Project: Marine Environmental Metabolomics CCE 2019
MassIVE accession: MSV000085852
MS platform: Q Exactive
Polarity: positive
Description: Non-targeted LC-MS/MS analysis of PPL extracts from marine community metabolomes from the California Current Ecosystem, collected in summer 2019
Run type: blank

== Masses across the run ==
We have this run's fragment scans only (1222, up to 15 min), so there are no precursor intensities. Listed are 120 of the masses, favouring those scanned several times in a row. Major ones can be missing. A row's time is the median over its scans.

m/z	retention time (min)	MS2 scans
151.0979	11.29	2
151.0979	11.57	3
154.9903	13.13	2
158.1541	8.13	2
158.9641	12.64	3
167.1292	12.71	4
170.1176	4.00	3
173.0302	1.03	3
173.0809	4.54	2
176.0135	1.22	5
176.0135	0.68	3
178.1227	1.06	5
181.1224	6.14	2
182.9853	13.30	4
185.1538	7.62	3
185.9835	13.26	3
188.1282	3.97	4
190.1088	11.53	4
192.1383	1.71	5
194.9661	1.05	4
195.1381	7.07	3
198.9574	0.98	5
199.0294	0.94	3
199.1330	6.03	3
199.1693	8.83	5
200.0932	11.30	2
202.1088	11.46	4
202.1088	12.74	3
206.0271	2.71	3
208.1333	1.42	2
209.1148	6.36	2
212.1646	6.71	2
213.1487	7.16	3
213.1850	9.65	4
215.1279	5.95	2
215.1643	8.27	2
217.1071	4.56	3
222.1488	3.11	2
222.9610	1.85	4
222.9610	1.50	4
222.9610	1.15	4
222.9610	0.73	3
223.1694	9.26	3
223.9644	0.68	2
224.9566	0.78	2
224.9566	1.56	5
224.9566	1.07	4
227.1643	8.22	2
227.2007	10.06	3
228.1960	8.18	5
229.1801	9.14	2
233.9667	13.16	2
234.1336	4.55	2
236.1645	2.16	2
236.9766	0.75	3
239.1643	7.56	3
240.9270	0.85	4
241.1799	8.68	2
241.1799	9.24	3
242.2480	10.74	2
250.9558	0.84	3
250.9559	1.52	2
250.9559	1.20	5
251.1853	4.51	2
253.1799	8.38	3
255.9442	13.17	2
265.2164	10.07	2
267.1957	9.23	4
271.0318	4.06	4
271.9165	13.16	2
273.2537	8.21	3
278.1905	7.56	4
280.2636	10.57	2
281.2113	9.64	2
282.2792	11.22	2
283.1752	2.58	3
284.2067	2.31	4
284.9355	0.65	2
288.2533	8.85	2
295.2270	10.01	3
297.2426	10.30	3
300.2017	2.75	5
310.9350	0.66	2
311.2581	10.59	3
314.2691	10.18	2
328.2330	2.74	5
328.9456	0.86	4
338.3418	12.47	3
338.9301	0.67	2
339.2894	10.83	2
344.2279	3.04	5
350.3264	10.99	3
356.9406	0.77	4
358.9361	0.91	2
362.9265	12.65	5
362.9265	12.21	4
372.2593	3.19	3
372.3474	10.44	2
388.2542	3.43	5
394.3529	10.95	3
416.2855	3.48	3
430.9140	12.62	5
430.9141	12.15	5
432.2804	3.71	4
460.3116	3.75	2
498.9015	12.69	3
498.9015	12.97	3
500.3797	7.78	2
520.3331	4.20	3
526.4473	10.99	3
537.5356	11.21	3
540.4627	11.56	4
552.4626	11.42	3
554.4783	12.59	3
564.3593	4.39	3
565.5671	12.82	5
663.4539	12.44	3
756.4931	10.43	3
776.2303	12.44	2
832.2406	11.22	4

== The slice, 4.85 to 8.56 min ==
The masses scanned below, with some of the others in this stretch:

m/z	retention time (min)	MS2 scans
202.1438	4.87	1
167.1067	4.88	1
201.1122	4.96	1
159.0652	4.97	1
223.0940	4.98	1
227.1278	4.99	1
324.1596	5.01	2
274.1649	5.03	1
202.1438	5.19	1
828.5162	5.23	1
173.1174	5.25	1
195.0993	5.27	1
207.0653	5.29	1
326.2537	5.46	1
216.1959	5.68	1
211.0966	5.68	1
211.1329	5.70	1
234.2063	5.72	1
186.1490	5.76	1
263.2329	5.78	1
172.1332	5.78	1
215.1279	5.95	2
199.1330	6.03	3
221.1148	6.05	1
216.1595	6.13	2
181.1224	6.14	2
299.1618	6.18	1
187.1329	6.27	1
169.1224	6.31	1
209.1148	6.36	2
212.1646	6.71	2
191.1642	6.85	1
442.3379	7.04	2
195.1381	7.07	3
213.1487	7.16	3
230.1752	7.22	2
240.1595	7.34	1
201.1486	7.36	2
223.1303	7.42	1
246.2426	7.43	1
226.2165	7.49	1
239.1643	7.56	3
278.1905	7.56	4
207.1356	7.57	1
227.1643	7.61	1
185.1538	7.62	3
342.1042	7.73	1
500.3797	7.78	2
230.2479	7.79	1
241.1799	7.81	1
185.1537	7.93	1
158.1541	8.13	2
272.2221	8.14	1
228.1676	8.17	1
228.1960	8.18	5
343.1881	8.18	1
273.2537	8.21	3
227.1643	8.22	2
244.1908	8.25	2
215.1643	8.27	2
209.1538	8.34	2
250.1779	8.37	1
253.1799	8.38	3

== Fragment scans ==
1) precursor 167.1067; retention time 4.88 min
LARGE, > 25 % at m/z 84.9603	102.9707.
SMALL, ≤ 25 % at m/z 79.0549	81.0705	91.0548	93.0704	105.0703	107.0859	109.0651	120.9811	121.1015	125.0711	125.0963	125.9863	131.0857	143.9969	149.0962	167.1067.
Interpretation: Best ion formula, uncertain: C10H15O2+. May be an in-source fragment. Much of the strong signal is not assigned to this ion.

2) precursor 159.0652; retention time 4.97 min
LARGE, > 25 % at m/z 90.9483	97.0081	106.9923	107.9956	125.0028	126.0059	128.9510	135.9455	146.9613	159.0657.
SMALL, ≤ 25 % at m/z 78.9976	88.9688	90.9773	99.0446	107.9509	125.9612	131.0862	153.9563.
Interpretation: Best ion formula, uncertain: C7H11O4+. Much of the strong signal is not assigned to this ion.

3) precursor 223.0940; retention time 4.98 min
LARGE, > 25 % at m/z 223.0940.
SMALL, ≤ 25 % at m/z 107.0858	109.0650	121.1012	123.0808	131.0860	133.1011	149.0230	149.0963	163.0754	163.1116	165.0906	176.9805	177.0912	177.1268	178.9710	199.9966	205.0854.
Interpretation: Ion formula C10H16NaO4+; adduct and structure open. Another ion of the same compound would help confirm this.

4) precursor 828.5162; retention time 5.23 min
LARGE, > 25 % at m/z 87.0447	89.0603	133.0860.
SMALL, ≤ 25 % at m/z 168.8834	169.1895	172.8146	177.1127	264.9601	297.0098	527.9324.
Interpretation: Tentatively OCCOCCOCCOCCOCCOCCOCCOCCOCCOCCOCCOCCOCCOCCOCCOCCOCCOCCO (C36H74O19, [M+NH4]+). Likely class: Organooxygen compounds.
Peak formulas, by exact mass:
- 297.0098 = C8H9O12+
- 177.1127 = C8H17O4+
- 133.0860 = C6H13O3+
- 89.0603 = C4H9O2+
- 87.0447 = C4H7O2+
Ranked candidates for C36H74O19 [M+NH4]+:
- OCCOCCOCCOCCOCCOCCOCCOCCOCCOCCOCCOCCOCCOCCOCCOCCOCCOCCO 0.68
- not listed 0.32

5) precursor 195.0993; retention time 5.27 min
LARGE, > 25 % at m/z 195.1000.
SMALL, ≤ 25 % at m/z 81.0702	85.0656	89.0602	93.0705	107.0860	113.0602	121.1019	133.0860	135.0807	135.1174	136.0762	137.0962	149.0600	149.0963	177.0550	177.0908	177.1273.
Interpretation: Best ion formula, uncertain: C9H16NaO3+. The call may need more than this one scan.
Peak formulas, by exact mass:
- 195.1000 = C9H16NaO3+ (precursor)
- 137.0962 = C9H13O+
- 135.0807 = C9H11O+
- 133.0860 = C6H13O3+ (loss of C3H3Na)
- 121.1019 = C9H13+
- 113.0602 = C6H9O2+ (loss of C3H7NaO)
- 107.0860 = C8H11+
- 93.0705 = C7H9+
- 89.0602 = C4H9O2+ (loss of C5H7NaO)
- 85.0656 = C5H9O+ (loss of C4H7NaO2)
- 81.0702 = C6H9+ (loss of C3H7NaO3)

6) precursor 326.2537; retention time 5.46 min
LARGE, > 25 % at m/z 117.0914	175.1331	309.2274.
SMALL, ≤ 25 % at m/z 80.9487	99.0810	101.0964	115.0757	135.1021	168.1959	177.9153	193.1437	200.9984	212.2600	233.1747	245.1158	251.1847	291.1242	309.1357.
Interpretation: [M+NH4]+ of C15H32O6; a weak lead is PPG (5), CC(O)COC(C)COC(C)COC(C)COC(C)CO or something close to it. Likely class: Organooxygen compounds.
Peak formulas, by exact mass:
- 309.2274 = C15H33O6+ (loss of NH3)
- 233.1747 = C12H25O4+
- 193.1437 = C9H21O4+ (loss of C6H15NO2)
- 175.1331 = C9H19O3+
- 117.0914 = C6H13O2+
- 115.0757 = C6H11O2+
- 99.0810 = C6H11O+
Ranked candidates for C15H32O6 [M+NH4]+:
- PPG (5), CC(O)COC(C)COC(C)COC(C)COC(C)CO 0.33
- OCCCOCCCOCCCOCCCOCCCO 0.22
- CC(O)COCC(C)OCC(C)OCC(C)OCC(C)O (in silico) 0.06
- CC(O)COC(C)COCC(C)OCC(C)OCC(C)O 0.04
- CC(O)COCC(C)OC(C)COCC(C)OC(C)CO 0.03
- not listed 0.32

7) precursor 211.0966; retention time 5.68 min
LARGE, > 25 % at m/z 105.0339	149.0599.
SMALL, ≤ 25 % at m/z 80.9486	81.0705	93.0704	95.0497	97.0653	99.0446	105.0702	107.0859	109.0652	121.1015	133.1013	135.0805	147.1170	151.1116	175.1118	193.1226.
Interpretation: Tentatively 2-(2-Hydroxyethoxy)ethyl benzoate, O=C(OCCOCCO)c1ccccc1 (C11H14O4, [M+H]+). Likely class: Benzene and substituted derivatives.
Peak formulas, by exact mass:
- 149.0599 = C9H9O2+ (loss of C2H6O2)
- 105.0339 = C7H5O+ (loss of C4H10O3)
- 95.0497 = C6H7O+ (loss of C5H8O3)
Ranked candidates for C11H14O4 [M+H]+:
- 2-(2-Hydroxyethoxy)ethyl benzoate, O=C(OCCOCCO)c1ccccc1 0.55
- not listed 0.45

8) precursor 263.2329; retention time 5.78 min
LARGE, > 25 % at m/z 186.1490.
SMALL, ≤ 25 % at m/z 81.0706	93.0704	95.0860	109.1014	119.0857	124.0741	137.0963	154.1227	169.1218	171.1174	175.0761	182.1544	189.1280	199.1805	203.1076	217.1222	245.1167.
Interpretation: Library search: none. Formula candidates: C13H31N2O3+ 0.53. Top candidate: [M+H]+ of C13H30N2O3. Assuming C13H31N2O3+: assigned product ions: 199.1805 C11H23N2O+, 186.1490 C10H20NO2+, 137.0963 C9H13O+, 119.0857 C9H11+, 109.1014 C8H13+, 95.0860 C7H11+.

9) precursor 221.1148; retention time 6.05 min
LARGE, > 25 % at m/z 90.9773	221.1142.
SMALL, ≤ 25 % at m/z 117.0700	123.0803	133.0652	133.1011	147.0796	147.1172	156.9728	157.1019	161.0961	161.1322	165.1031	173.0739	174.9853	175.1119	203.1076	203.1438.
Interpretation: Ion formula C11H18NaO3+; adduct and structure open. Another ion of the same compound would help confirm this.

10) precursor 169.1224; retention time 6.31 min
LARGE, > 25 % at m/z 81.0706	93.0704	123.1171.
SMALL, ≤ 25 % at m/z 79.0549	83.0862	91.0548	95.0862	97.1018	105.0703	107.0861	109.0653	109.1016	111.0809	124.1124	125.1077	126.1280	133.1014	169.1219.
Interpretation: C10H17O2+; most likely C10H16O2 as [M+H]+. No structure assigned.
Peak formulas, by exact mass:
- 169.1219 = C10H17O2+ (precursor)
- 133.1014 = C10H13+ (loss of 2 H2O)
- 123.1171 = C9H15+ (loss of CH2O2)
- 111.0809 = C7H11O+ (loss of C3H6O)
- 109.1016 = C8H13+ (loss of C2H4O2)
- 109.0653 = C7H9O+ (loss of C3H8O)
- 107.0861 = C8H11+ (loss of C2H6O2)
- 105.0703 = C8H9+
- 95.0862 = C7H11+ (loss of C3H6O2)
- 93.0704 = C7H9+ (loss of C3H8O2)
- 91.0548 = C7H7+
- 83.0862 = C6H11+ (loss of C4H6O2)
- 81.0706 = C6H9+ (loss of C4H8O2)
- 79.0549 = C6H7+ (loss of C4H10O2)
Ranked candidates for C10H16O2 [M+H]+:
- Chrysanthemic acid, CC(C)=CC1C(C(=O)O)C1(C)C 0.05
- CC1COC(=O)C2C(C)CCC12 0.05
- not listed 0.90

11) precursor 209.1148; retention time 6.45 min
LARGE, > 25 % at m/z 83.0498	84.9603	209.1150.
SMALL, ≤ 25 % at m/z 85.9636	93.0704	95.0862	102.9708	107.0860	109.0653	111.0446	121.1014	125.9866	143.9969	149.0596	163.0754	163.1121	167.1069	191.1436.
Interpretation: Best ion formula, uncertain: C10H18NaO3+. This scan alone may not settle the call.
Peak formulas, by exact mass:
- 209.1150 = C10H18NaO3+ (precursor)
- 167.1069 = C10H15O2+
- 121.1014 = C9H13+
- 111.0446 = C6H7O2+
- 109.0653 = C7H9O+
- 107.0860 = C8H11+
- 95.0862 = C7H11+ (loss of C3H7NaO3)
- 93.0704 = C7H9+
- 83.0498 = C5H7O+ (loss of C5H11NaO2)

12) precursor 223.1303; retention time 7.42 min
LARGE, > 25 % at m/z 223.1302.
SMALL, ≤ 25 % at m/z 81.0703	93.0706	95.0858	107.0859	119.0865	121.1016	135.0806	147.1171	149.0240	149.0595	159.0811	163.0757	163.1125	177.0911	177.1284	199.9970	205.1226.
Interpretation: C11H20NaO3+; most likely C11H20O3 as [M+Na]+. No structure assigned. Another ion of the same compound would help confirm this.
Peak formulas, by exact mass:
- 223.1302 = C11H20NaO3+ (precursor)
- 163.1125 = C11H15O+
- 147.1171 = C11H15+
- 135.0806 = C9H11O+
- 121.1016 = C9H13+
- 119.0865 = C9H11+
- 107.0859 = C8H11+
- 95.0858 = C7H11+ (loss of C4H9NaO3)
- 93.0706 = C7H9+
- 81.0703 = C6H9+ (loss of C5H11NaO3)

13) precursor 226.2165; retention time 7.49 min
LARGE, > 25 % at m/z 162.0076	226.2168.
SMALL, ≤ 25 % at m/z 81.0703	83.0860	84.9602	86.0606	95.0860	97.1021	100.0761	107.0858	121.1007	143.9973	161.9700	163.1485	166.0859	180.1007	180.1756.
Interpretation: Ion formula C14H28NO+; adduct and structure open. Another ion of the same compound would help confirm this.

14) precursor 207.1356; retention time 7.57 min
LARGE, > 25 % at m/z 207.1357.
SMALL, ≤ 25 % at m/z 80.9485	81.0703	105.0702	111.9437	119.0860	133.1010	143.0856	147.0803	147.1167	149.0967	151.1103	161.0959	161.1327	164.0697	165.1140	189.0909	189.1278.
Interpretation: Ion formula C11H20NaO2+; adduct and structure open. Another ion of the same compound would help confirm this.

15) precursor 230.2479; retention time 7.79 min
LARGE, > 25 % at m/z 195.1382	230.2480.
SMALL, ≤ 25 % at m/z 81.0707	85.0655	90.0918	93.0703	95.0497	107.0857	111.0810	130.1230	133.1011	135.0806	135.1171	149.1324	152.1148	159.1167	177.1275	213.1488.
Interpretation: Best ion formula, uncertain: C14H32NO+. The call may need more than this one scan.

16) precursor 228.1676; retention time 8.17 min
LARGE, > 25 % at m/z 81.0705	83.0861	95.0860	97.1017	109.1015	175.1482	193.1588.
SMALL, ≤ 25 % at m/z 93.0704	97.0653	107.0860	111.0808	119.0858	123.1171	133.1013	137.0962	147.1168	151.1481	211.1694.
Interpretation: C13H23O3+; most likely C13H22O3 as [M+H]+. No structure assigned. The selected precursor is its M+1 isotope peak.

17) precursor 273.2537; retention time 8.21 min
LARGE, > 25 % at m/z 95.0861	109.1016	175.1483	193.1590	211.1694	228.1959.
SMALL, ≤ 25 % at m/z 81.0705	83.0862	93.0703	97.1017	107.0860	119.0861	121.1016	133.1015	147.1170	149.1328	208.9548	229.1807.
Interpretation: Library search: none. Formula candidates: C15H33N2O2+ 0.29. Losses from the precursor: C2H7N to 228.1959. Small ions: 97.1017 C7H13+, 83.0862 C6H11+.

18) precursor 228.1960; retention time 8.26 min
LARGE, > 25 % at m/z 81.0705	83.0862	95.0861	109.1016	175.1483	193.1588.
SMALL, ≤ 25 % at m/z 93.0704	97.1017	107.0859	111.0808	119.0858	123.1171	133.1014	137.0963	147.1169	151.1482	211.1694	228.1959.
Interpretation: Ion formula C13H26NO2+; adduct and structure open. Likely class: Fatty Acyls.
Peak formulas, by exact mass:
- 228.1959 = C13H26NO2+ (precursor)
- 211.1694 = C13H23O2+ (loss of NH3)
- 193.1588 = C13H21O+ (loss of H2O + NH3)
- 175.1483 = C13H19+ (loss of 2 H2O + NH3)
- 151.1482 = C11H19+ (loss of C2H7NO2)
- 147.1169 = C11H15+
- 133.1014 = C10H13+
- 123.1171 = C9H15+ (loss of C4H11NO2)
- 119.0858 = C9H11+
- 111.0808 = C7H11O+ (loss of C6H15NO)
- 109.1016 = C8H13+ (loss of C5H13NO2)
- 107.0859 = C8H11+
- 97.1017 = C7H13+ (loss of C6H13NO2)
- 95.0861 = C7H11+ (loss of C6H15NO2)
- 93.0704 = C7H9+
- 83.0862 = C6H11+ (loss of C7H15NO2)
- 81.0705 = C6H9+ (loss of C7H17NO2)

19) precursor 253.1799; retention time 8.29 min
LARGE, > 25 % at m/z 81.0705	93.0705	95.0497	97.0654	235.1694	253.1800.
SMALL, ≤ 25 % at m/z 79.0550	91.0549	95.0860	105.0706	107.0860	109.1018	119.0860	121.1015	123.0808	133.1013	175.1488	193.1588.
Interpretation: C15H25O3+; most likely C15H24O3 as [M+H]+. No structure assigned.
Peak formulas, by exact mass:
- 253.1800 = C15H25O3+ (precursor)
- 235.1694 = C15H23O2+ (loss of H2O)
- 193.1588 = C13H21O+ (loss of C2H4O2)
- 175.1488 = C13H19+ (loss of C2H6O3)
- 133.1013 = C10H13+ (loss of C5H12O3)
- 123.0808 = C8H11O+ (loss of C7H14O2)
- 121.1015 = C9H13+ (loss of C6H12O3)
- 119.0860 = C9H11+ (loss of C6H14O3)
- 109.1018 = C8H13+ (loss of C7H12O3)
- 107.0860 = C8H11+ (loss of C7H14O3)
- 105.0706 = C8H9+ (loss of C7H16O3)
- 97.0654 = C6H9O+ (loss of C9H16O2)
- 95.0860 = C7H11+ (loss of C8H14O3)
- 95.0497 = C6H7O+ (loss of C9H18O2)
- 93.0705 = C7H9+ (loss of C8H16O3)
- 91.0549 = C7H7+ (loss of C8H18O3)
- 81.0705 = C6H9+ (loss of C9H16O3)
- 79.0550 = C6H7+ (loss of C9H18O3)

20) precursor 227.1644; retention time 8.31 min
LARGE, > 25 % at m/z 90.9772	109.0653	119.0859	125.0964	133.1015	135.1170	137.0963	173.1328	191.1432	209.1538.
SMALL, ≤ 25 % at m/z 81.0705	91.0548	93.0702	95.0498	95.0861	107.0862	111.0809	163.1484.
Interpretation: Ion formula C13H23O3+; adduct and structure open.
Peak formulas, by exact mass:
- 209.1538 = C13H21O2+ (loss of H2O)
- 191.1432 = C13H19O+ (loss of 2 H2O)
- 173.1328 = C13H17+ (loss of 3 H2O)
- 163.1484 = C12H19+ (loss of CH2O2 + H2O)
- 137.0963 = C9H13O+ (loss of C4H10O2)
- 135.1170 = C10H15+ (loss of C3H8O3)
- 133.1015 = C10H13+
- 125.0964 = C8H13O+ (loss of C5H10O2)
- 119.0859 = C9H11+
- 111.0809 = C7H11O+ (loss of C6H12O2)
- 109.0653 = C7H9O+ (loss of C6H14O2)
- 107.0862 = C8H11+ (loss of C5H12O3)
- 95.0861 = C7H11+ (loss of C6H12O3)
- 95.0498 = C6H7O+ (loss of C7H16O2)
- 93.0702 = C7H9+ (loss of C6H14O3)
- 91.0548 = C7H7+
- 81.0705 = C6H9+ (loss of C7H14O3)

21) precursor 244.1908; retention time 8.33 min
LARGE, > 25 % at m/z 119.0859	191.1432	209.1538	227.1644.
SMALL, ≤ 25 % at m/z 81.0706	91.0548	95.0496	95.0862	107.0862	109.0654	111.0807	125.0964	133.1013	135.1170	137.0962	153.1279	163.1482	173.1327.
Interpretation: Ion formula C13H26NO3+; adduct and structure open.
Peak formulas, by exact mass:
- 227.1644 = C13H23O3+ (loss of NH3)
- 209.1538 = C13H21O2+ (loss of H2O + NH3)
- 191.1432 = C13H19O+ (loss of 2 H2O + NH3)
- 173.1327 = C13H17+
- 163.1482 = C12H19+
- 135.1170 = C10H15+
- 133.1013 = C10H13+
- 125.0964 = C8H13O+ (loss of C5H13NO2)
- 119.0859 = C9H11+
- 111.0807 = C7H11O+ (loss of C6H15NO2)
- 109.0654 = C7H9O+
- 107.0862 = C8H11+
- 95.0862 = C7H11+ (loss of C6H15NO3)
- 95.0496 = C6H7O+
- 91.0548 = C7H7+

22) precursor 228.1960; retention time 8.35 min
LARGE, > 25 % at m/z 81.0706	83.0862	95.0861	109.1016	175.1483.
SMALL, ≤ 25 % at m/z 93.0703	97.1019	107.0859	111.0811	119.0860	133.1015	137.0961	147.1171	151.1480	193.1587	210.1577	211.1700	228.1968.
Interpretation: Ion formula C13H26NO2+; adduct and structure open. Likely class: Fatty Acyls.
Peak formulas, by exact mass:
- 228.1968 = C13H26NO2+ (precursor)
- 211.1700 = C13H23O2+ (loss of NH3)
- 193.1587 = C13H21O+ (loss of H2O + NH3)
- 175.1483 = C13H19+ (loss of 2 H2O + NH3)
- 151.1480 = C11H19+ (loss of C2H7NO2)
- 147.1171 = C11H15+
- 133.1015 = C10H13+
- 119.0860 = C9H11+
- 111.0811 = C7H11O+ (loss of C6H15NO)
- 109.1016 = C8H13+ (loss of C5H13NO2)
- 107.0859 = C8H11+
- 97.1019 = C7H13+ (loss of C6H13NO2)
- 95.0861 = C7H11+ (loss of C6H15NO2)
- 93.0703 = C7H9+
- 83.0862 = C6H11+ (loss of C7H15NO2)
- 81.0706 = C6H9+ (loss of C7H17NO2)

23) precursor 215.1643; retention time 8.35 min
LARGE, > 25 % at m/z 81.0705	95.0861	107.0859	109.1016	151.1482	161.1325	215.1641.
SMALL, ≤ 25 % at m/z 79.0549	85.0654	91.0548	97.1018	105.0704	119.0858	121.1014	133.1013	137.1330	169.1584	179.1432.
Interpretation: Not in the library, but it fragments like 3-Hydroxydecanoic acid (CCCCCCCC(O)CC(=O)O) offset by +26.0157 = +C2H2. That gives C12H22O3 ([M+H]+). Suggests C2H2 more (two carbons and a double bond). Treat the relationship as a lead only.
Peak formulas, by exact mass:
- 215.1641 = C12H23O3+ (precursor)
- 179.1432 = C12H19O+ (loss of 2 H2O)
- 161.1325 = C12H17+ (loss of 3 H2O)
- 137.1330 = C10H17+ (loss of C2H6O3)
- 133.1013 = C10H13+
- 121.1014 = C9H13+
- 119.0858 = C9H11+
- 109.1016 = C8H13+ (loss of C4H10O3)
- 107.0859 = C8H11+
- 105.0704 = C8H9+
- 97.1018 = C7H13+ (loss of C5H10O3)
- 95.0861 = C7H11+ (loss of C5H12O3)
- 91.0548 = C7H7+
- 85.0654 = C5H9O+ (loss of C7H14O2)
- 81.0705 = C6H9+ (loss of C6H14O3)
- 79.0549 = C6H7+

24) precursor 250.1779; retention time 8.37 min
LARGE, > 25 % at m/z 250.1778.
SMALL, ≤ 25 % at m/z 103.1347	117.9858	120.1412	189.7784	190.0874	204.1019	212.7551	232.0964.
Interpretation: Ion formula C13H25NNaO2+; adduct and structure open. Another ion of the same compound would help confirm this.

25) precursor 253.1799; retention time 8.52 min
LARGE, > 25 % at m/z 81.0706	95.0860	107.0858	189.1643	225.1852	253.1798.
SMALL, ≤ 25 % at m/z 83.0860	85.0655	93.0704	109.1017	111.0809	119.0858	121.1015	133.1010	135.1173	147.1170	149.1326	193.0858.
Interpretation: Ion formula C15H25O3+; adduct and structure open.
Peak formulas, by exact mass:
- 253.1798 = C15H25O3+ (precursor)
- 225.1852 = C14H25O2+ (loss of CO)
- 189.1643 = C14H21+ (loss of CH2O2 + H2O)
- 149.1326 = C11H17+ (loss of C4H8O3)
- 147.1170 = C11H15+ (loss of C4H10O3)
- 135.1173 = C10H15+ (loss of C5H10O3)
- 133.1010 = C10H13+ (loss of C5H12O3)
- 121.1015 = C9H13+ (loss of C6H12O3)
- 119.0858 = C9H11+ (loss of C6H14O3)
- 111.0809 = C7H11O+ (loss of C8H14O2)
- 109.1017 = C8H13+ (loss of C7H12O3)
- 107.0858 = C8H11+ (loss of C7H14O3)
- 95.0860 = C7H11+ (loss of C8H14O3)
- 93.0704 = C7H9+ (loss of C8H16O3)
- 85.0655 = C5H9O+ (loss of C10H16O2)
- 83.0860 = C6H11+ (loss of C9H14O3)
- 81.0706 = C6H9+ (loss of C9H16O3)

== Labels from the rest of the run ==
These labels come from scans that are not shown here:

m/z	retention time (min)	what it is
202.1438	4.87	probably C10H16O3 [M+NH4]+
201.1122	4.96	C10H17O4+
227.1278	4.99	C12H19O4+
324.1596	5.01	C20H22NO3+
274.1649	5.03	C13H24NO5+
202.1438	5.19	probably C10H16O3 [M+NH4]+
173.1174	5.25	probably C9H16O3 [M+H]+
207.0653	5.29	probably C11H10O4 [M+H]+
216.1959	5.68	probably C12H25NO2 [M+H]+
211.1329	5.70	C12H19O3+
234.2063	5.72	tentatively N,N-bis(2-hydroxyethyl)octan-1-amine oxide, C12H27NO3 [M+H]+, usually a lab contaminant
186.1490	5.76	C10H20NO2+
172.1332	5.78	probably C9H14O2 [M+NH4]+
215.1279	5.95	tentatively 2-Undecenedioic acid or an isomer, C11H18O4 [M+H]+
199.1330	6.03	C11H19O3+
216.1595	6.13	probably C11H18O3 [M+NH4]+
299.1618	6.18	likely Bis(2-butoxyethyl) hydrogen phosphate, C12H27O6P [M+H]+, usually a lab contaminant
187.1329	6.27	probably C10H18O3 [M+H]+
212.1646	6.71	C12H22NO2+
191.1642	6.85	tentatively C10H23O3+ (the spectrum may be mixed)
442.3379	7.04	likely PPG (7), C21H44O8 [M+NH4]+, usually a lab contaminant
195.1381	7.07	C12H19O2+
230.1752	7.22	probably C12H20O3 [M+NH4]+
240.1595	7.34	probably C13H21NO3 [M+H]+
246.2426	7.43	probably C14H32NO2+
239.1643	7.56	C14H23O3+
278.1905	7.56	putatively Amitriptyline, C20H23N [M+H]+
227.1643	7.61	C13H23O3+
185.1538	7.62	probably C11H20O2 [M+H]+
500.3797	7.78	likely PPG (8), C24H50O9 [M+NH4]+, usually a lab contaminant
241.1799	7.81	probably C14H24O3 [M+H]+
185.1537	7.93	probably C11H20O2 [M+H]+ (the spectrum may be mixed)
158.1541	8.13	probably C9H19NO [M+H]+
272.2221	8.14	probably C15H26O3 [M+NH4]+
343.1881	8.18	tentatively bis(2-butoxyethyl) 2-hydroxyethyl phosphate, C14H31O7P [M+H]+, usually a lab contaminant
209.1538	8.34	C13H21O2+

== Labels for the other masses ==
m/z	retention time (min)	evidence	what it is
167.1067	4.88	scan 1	tentatively C10H15O2+ (the spectrum may be mixed)
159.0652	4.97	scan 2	tentatively C7H11O4+ (the spectrum may be mixed)
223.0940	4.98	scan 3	probably C10H16NaO4+
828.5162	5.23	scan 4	tentatively OCCOCCOCCOCCOCCOCCOCCOCCOCCOCCOCCOCCOCCOCCOCCOCCOCCOCCO, C36H74O19 [M+NH4]+, usually a lab contaminant
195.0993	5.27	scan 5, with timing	probably [M+Na]+ of the molecule that gives 173.1174 (C9H16O3)
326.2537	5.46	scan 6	tentatively PPG (5) or an isomer, C15H32O6 [M+NH4]+, usually a lab contaminant
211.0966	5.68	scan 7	tentatively 2-(2-Hydroxyethoxy)ethyl benzoate, C11H14O4 [M+H]+, usually a lab contaminant
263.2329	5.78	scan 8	not assigned
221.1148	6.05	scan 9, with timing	probably [M+Na]+ of the molecule that gives 216.1595 (C11H18O3)
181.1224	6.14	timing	probably [M+H-H2O]+ of the molecule that gives 216.1595 (C11H18O3)
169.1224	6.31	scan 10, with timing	probably [M+H-H2O]+ of the molecule that gives 187.1329 (C10H18O3)
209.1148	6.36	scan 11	tentatively C10H18NaO3+
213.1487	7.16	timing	probably [M+H]+ of the molecule that gives 230.1752 (C12H20O3)
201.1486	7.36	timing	probably [M+H]+ of the molecule that gives 223.1303 (C11H20O3)
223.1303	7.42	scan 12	probably C11H20O3 [M+Na]+
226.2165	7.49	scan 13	probably C14H28NO+
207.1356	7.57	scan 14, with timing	probably [M+Na]+ of the molecule that gives 185.1538 (C11H20O2)
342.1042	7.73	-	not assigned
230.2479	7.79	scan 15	tentatively C14H32NO+
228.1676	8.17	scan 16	perhaps an isotope peak of C13H23O3+
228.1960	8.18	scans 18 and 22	C13H26NO2+
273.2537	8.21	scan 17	not assigned
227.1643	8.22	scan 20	C13H23O3+
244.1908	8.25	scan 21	C13H26NO3+
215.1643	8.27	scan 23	probably C12H22O3 [M+H]+
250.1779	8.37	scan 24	probably C13H25NNaO2+
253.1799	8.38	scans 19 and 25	probably C15H24O3 [M+H]+

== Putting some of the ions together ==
- At 5.25 min, 2 masses probably come from one molecule, C9H16O3: 173.1174 [M+H]+ and 195.0993 [M+Na]+.
- At 6.13 min, 3 masses probably come from one molecule, C11H18O3: 216.1595 [M+NH4]+, 221.1148 [M+Na]+ and 181.1224 [M+H-H2O]+.
- At 6.27 min, 2 masses probably come from one molecule, C10H18O3: 187.1329 [M+H]+ and 169.1224 [M+H-H2O]+.
- At 7.22 min, 2 masses probably come from one molecule, C12H20O3: 230.1752 [M+NH4]+ and 213.1487 [M+H]+.
- At 7.42 min, 2 masses probably come from one molecule, C11H20O3: 223.1303 [M+Na]+ and 201.1486 [M+H]+.
- At 7.62 min, 2 masses probably come from one molecule, C11H20O2: 185.1538 [M+H]+ and 207.1356 [M+Na]+.